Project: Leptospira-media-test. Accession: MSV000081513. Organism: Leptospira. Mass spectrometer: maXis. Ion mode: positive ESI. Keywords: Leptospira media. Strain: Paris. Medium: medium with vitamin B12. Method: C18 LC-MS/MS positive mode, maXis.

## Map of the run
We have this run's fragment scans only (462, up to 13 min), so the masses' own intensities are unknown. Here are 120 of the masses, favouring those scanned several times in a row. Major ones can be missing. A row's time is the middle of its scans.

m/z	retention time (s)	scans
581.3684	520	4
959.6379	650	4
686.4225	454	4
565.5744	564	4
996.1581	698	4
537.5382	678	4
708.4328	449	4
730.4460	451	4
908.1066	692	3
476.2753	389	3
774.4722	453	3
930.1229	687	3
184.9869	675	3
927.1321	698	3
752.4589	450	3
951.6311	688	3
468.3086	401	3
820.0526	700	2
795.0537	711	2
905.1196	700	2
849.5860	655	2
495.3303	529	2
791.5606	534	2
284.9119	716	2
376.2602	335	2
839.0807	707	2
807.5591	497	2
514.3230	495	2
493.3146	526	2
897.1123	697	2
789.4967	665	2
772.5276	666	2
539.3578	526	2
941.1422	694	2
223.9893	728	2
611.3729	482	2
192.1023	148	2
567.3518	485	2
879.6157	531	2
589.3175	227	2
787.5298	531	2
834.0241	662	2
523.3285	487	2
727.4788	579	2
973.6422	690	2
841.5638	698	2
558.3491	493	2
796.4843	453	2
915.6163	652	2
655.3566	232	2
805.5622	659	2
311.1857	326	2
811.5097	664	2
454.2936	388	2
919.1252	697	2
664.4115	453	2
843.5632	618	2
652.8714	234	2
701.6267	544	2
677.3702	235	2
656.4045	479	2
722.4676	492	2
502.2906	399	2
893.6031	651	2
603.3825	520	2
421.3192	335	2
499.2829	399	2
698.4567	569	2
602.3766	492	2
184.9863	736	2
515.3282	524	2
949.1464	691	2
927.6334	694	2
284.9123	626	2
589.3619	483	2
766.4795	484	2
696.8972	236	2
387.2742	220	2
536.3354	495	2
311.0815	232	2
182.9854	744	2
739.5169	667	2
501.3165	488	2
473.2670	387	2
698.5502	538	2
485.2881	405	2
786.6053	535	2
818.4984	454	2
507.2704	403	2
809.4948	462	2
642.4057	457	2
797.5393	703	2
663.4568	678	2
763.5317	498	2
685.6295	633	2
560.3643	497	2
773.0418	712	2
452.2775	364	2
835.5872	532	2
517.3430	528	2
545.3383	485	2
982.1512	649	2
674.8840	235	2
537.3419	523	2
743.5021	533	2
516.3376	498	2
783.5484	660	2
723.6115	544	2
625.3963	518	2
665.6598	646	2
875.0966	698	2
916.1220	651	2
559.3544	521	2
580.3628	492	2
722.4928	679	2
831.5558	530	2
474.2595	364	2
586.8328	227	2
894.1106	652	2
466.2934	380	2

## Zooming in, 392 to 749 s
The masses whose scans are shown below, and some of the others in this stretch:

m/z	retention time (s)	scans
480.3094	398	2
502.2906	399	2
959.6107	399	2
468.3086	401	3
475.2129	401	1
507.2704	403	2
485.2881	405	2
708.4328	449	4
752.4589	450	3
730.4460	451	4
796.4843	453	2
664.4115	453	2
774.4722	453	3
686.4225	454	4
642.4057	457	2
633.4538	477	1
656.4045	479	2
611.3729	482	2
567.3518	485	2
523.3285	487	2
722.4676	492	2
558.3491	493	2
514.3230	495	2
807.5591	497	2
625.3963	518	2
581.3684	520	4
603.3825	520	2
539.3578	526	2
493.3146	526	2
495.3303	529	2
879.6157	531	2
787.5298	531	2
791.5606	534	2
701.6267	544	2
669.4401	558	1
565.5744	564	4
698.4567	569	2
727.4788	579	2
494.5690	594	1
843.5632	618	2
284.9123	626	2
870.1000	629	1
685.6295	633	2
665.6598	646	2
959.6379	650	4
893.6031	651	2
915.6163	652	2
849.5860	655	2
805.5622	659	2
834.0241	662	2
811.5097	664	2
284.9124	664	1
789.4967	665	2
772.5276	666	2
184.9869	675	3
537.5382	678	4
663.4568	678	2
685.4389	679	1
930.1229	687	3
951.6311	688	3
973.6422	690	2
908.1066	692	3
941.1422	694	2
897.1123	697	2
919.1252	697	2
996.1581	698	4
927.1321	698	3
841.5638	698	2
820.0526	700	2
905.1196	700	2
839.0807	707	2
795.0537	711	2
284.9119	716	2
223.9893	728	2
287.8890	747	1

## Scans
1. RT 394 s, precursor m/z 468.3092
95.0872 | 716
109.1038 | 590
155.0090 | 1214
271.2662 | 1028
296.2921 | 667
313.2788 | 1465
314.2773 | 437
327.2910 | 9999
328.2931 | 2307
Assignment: Lipid: LPE 17:0 (C22H46NO7P, [M+H]+).
Fragment ions: 327.2910: C20H39O3+

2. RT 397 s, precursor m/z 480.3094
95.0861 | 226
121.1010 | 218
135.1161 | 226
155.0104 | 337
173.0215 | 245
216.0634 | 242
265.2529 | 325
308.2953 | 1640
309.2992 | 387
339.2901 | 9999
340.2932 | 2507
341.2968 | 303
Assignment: Lipid: LPE 18:1 (C23H46NO7P, [M+H]+).
Fragment ions: 339.2901: C21H39O3+; 308.2953: C20H38NO+

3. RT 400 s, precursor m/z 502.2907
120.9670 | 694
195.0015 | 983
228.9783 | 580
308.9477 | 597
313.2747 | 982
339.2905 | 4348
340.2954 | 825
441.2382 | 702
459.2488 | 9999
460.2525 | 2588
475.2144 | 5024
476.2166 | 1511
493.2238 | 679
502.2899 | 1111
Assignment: Appears at about the same time as scan 2, and the two masses fit one molecule, C23H46NO7P, as [M+H]+ there and [M+Na]+ here. That would make the ion C23H46NNaO7P+.
Fragment ions: 502.2899: C23H46NNaO7P+ (precursor); 459.2488: C21H41NaO7P+ (loss of C2H5N); 441.2382: C21H39NaO6P+ (loss of C2H7NO); 339.2905: C21H39O3+; 313.2747: C19H37O3+

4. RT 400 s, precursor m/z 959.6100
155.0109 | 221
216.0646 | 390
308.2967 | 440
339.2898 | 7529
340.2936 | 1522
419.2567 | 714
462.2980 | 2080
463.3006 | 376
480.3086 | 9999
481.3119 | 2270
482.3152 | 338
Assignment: Comes out with scan 2, and the two masses fit one molecule, C23H46NO7P, as [M+H]+ there and [2M+H]+ here. That would make the ion C46H93N2O14P2+.
Fragment ions: 339.2898: C21H39O3+

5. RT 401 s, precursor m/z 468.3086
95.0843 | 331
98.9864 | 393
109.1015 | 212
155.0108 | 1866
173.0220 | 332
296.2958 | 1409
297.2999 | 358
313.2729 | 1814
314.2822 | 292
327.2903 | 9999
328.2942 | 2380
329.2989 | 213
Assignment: Level 3: LPE 17:0 | C22H46NO7P | [M+H]+. Branching and the place of the chain on the backbone are not determined.
Fragment ions: 327.2903: C20H39O3+; 313.2729: C19H37O3+; 296.2958: C19H38NO+; 155.0108: C3H8O5P+

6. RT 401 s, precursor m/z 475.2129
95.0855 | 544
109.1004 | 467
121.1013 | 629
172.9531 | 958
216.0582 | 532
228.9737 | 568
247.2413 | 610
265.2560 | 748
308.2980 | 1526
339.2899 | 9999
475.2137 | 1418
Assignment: By mass alone: 121.1013 C9H13+, 95.0855 C7H11+.

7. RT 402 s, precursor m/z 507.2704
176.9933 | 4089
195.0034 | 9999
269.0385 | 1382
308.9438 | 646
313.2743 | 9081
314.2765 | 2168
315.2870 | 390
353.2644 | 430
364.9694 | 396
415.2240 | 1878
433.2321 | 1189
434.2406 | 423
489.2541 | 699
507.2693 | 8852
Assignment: [M+Na]+ of LPG 16:0, C22H45O9P. (p = 0.90).
Fragment ions: 507.2693: C22H45NaO9P+ (precursor); 353.2644: C19H38NaO4+; 313.2743: C19H37O3+; 195.0034: C3H9NaO6P+; 176.9933: C3H7NaO5P+

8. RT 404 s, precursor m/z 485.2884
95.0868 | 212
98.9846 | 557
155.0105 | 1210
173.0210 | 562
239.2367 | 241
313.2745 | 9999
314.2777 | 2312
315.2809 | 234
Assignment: Elutes with scan 7, and together they fit one molecule, C22H45O9P, as [M+Na]+ there and [M+H]+ here. LPG 16:0, C22H45O9P, [M+H]+ (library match). Branching and the place of the chain on the backbone are not determined.
Fragment ions: 313.2745: C19H37O3+; 239.2367: C16H31O+; 173.0210: C3H10O6P+; 155.0105: C3H8O5P+

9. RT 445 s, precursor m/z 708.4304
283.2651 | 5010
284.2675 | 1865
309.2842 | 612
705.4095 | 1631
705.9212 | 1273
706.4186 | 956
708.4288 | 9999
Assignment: Formula only (level 4): C41H51F2N9, [M+H]+.

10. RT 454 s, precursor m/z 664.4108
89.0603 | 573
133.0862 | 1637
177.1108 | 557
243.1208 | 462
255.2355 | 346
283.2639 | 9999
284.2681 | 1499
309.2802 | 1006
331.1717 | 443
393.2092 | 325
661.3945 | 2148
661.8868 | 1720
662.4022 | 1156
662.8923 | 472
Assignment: By mass alone: 89.0603 C4H9O2+.

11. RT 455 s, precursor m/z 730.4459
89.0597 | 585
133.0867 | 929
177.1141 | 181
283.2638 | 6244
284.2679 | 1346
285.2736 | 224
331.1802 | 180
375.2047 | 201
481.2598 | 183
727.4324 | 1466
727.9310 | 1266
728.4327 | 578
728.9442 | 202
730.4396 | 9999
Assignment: By mass alone: 89.0597 C4H9O2+.

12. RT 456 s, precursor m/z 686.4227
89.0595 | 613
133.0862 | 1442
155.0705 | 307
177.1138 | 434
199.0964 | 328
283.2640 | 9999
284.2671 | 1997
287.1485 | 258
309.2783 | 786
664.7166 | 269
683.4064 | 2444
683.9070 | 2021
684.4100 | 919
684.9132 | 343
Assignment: By mass alone: 89.0595 C4H9O2+.

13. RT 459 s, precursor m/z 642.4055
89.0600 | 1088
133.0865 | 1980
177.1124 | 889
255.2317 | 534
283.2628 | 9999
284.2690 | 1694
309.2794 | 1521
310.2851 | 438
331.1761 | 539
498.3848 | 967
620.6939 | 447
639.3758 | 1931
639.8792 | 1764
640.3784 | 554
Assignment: By mass alone: 89.0600 C4H9O2+.

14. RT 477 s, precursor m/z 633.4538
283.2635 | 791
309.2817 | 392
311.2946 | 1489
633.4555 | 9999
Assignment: Best ion formula, uncertain: C34H65O10+. A better scan would help confirm this. (p = 0.72).
Fragment ions: 633.4555: C34H65O10+ (precursor); 311.2946: C20H39O2+; 283.2635: C18H35O2+
Structure candidates for C34H64O10 [M+H]+, most likely first: 0.21 CCCCCCCCCCCCCCCCCC(=O)OCCOCCOCCOCCOCCOC(=O)CCCCC(=O)O; 0.79 other

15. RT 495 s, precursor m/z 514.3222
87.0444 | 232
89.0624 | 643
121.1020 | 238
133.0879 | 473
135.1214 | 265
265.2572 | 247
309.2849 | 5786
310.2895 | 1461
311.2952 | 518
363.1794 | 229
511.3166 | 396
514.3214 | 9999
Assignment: Best ion formula, uncertain: C23H48NO11+. The call may need more than this one scan.

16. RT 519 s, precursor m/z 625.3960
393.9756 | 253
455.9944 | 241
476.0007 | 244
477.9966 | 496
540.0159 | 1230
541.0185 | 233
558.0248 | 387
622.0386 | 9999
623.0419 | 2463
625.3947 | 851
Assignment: Best ion formula, uncertain: C34H57O10+. The call may need more than this one scan. Much of the strong signal is not assigned to this ion.

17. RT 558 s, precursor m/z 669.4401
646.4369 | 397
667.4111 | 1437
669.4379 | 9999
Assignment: Best ion formula, uncertain: C40H61O8+. A better scan would help confirm this.

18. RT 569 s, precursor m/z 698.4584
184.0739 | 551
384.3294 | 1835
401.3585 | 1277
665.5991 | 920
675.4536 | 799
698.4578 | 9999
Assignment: Likely siloxane background ion. A better scan would help confirm this. (p = 0.93)

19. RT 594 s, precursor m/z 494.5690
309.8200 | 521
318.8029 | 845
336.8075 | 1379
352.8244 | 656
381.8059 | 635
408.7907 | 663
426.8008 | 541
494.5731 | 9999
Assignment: Likely inorganic or metal-containing ion. (p = 0.65)

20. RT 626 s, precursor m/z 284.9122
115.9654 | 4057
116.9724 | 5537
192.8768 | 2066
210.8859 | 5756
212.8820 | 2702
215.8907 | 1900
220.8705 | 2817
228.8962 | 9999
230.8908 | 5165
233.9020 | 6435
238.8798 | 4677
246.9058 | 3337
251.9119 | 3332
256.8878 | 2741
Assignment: Likely inorganic or metal-containing ion. (p = 0.80)

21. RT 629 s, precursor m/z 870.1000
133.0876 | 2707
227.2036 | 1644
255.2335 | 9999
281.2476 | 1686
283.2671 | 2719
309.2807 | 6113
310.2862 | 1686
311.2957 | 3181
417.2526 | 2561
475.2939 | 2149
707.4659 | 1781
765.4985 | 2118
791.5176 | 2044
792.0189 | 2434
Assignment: Unassigned.

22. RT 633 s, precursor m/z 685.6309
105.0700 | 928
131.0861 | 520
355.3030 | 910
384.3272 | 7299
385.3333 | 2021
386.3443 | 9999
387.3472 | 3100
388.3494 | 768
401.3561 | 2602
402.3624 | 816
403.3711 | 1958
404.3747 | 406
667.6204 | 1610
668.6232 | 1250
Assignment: Best ion formula, uncertain: C44H81N2O3+.

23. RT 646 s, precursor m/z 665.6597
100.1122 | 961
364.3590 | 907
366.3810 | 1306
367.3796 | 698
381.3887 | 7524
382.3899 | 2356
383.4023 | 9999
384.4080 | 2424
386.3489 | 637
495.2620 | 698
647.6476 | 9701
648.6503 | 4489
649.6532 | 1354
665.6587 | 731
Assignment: Likely formula C42H84N2O3 ([M+H]+, ion C42H85N2O3+).

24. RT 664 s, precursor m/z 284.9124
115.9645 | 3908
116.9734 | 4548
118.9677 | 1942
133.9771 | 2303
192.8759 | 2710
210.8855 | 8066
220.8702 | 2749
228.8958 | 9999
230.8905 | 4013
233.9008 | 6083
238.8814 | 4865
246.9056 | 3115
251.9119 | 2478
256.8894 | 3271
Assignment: Likely inorganic or metal-containing ion. (p = 0.80)

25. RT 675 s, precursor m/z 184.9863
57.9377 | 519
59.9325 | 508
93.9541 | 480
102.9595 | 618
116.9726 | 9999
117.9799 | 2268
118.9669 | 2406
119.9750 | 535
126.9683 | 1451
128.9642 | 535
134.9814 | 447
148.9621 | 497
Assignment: Likely inorganic or metal-containing ion. (p = 0.80)

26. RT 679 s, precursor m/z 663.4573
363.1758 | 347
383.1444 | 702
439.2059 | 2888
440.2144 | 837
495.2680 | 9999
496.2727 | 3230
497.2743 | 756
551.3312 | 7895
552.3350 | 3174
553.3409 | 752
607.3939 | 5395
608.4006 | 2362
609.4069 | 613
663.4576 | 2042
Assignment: Tris(2,4-di-tert-butylphenyl)phosphate, C42H63O4P, [M+H]+, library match (level 2). SMILES CC(C)(C)c1ccc(OP(=O)(Oc2ccc(C(C)(C)C)cc2C(C)(C)C)Oc2ccc(C(C)(C)C)cc2C(C)(C)C)c(C(C)(C)C)c1.
Fragment ions: 663.4576: C42H64O4P+ (precursor); 608.4006: C38H57O4P+•; 607.3939: C38H56O4P+ (loss of C4H8); 551.3312: C34H48O4P+; 495.2680: C30H40O4P+

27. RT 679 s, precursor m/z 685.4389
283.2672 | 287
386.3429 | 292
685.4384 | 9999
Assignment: Comes out with scan 26, and together they fit one molecule, C42H63O4P, as [M+H]+ there and [M+Na]+ here. The ion is then C42H63NaO4P+.

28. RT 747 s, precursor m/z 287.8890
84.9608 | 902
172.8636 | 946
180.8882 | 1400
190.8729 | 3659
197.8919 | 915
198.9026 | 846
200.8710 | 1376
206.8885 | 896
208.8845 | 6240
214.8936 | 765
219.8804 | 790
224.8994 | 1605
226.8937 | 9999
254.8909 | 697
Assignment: Likely inorganic or metal-containing ion. (p = 0.80)

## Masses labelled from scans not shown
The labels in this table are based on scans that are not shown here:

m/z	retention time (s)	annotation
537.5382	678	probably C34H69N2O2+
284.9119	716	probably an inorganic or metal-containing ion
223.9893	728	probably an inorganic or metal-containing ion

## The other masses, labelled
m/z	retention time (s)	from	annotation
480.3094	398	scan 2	LPE 18:1, C23H46NO7P [M+H]+
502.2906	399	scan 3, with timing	probably [M+Na]+ of the molecule that gives 480.3094 (LPE 18:1)
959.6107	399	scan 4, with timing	probably [2M+H]+ of the molecule that gives 480.3094 (LPE 18:1)
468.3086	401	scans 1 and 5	LPE 17:0, C22H46NO7P [M+H]+
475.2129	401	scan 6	unknown
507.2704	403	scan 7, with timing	probably [M+Na]+ of the molecule that gives 485.2881 (putatively LPG 16:0)
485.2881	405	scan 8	putatively LPG 16:0, C22H45O9P [M+H]+
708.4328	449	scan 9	probably C41H51F2N9 [M+H]+
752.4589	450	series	likely an ethoxylated polymer, one of a series with steps of C2H4O
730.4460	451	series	likely an ethoxylated polymer, one of a series with steps of C2H4O
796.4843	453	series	likely an ethoxylated polymer, one of a series with steps of C2H4O
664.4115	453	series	likely an ethoxylated polymer, one of a series with steps of C2H4O
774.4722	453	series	likely an ethoxylated polymer, one of a series with steps of C2H4O
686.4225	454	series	likely an ethoxylated polymer, one of a series with steps of C2H4O
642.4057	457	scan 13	unknown
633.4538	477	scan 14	tentatively C34H65O10+
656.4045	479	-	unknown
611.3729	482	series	likely an ethoxylated polymer, one of a series with steps of C2H4O
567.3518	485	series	likely an ethoxylated polymer, one of a series with steps of C2H4O
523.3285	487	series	likely an ethoxylated polymer, one of a series with steps of C2H4O
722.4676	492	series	likely an ethoxylated polymer, one of a series with steps of C2H4O
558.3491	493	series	likely an ethoxylated polymer, one of a series with steps of C2H4O
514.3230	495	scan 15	tentatively C23H48NO11+, in a PEG-type series, so probably a contaminant
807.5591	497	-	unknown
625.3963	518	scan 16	tentatively C34H57O10+ (the spectrum may be mixed), in a PEG-type series, so probably a contaminant
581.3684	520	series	likely an ethoxylated polymer, one of a series with steps of C2H4O
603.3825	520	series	likely an ethoxylated polymer, one of a series with steps of C2H4O
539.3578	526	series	likely an ethoxylated polymer, one of a series with steps of C2H4O
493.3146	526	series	likely an ethoxylated polymer, one of a series with steps of C2H4O
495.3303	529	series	likely an ethoxylated polymer, one of a series with steps of C2H4O
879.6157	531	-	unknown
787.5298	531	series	likely an ethoxylated polymer, one of a series with steps of C2H4O
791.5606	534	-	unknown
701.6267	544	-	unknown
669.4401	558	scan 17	tentatively C40H61O8+
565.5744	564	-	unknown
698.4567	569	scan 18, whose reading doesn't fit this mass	unknown
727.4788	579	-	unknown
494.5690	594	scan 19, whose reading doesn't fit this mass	unknown
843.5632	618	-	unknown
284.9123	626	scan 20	probably an inorganic or metal-containing ion
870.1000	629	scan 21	unknown
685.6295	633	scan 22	tentatively C44H81N2O3+
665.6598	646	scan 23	probably C42H84N2O3 [M+H]+
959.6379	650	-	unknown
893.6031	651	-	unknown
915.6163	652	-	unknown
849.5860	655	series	likely an ethoxylated polymer, one of a series with steps of C2H4O
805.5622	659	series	likely an ethoxylated polymer, one of a series with steps of C2H4O
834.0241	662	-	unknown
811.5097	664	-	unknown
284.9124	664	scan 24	probably an inorganic or metal-containing ion
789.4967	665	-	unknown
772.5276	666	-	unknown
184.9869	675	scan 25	probably an inorganic or metal-containing ion
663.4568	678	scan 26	putatively Tris(2,4-di-tert-butylphenyl)phosphate, C42H63O4P [M+H]+, usually a lab contaminant
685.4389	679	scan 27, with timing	probably [M+Na]+ of the molecule that gives 663.4568 (putatively Tris(2,4-di-tert-butylphenyl)phosphate), usually a lab contaminant
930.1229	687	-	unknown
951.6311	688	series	likely an ethoxylated polymer, one of a series with steps of C2H4O
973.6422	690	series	likely an ethoxylated polymer, one of a series with steps of C2H4O
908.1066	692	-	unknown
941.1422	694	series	likely an ethoxylated polymer, one of a series with steps of C2H4O
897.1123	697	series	likely an ethoxylated polymer, one of a series with steps of C2H4O
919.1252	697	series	likely an ethoxylated polymer, one of a series with steps of C2H4O
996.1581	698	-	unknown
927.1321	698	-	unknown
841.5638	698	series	likely an ethoxylated polymer, one of a series with steps of C2H4O
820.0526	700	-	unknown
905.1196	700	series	likely an ethoxylated polymer, one of a series with steps of C2H4O
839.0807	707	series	likely an ethoxylated polymer, one of a series with steps of C2H4O
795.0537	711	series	likely an ethoxylated polymer, one of a series with steps of C2H4O
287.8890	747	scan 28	probably an inorganic or metal-containing ion

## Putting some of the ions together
- At 398 s, 3 masses probably come from one molecule, LPE 18:1 (C23H46NO7P): 480.3094 [M+H]+, 502.2906 [M+Na]+ and 959.6107 [2M+H]+.
- At 405 s, 2 masses probably come from one molecule, putatively LPG 16:0 (C22H45O9P): 485.2881 [M+H]+ and 507.2704 [M+Na]+.
- At 678 s, 2 masses probably come from one molecule, putatively Tris(2,4-di-tert-butylphenyl)phosphate (C42H63O4P), usually a lab contaminant: 663.4568 [M+H]+ and 685.4389 [M+Na]+.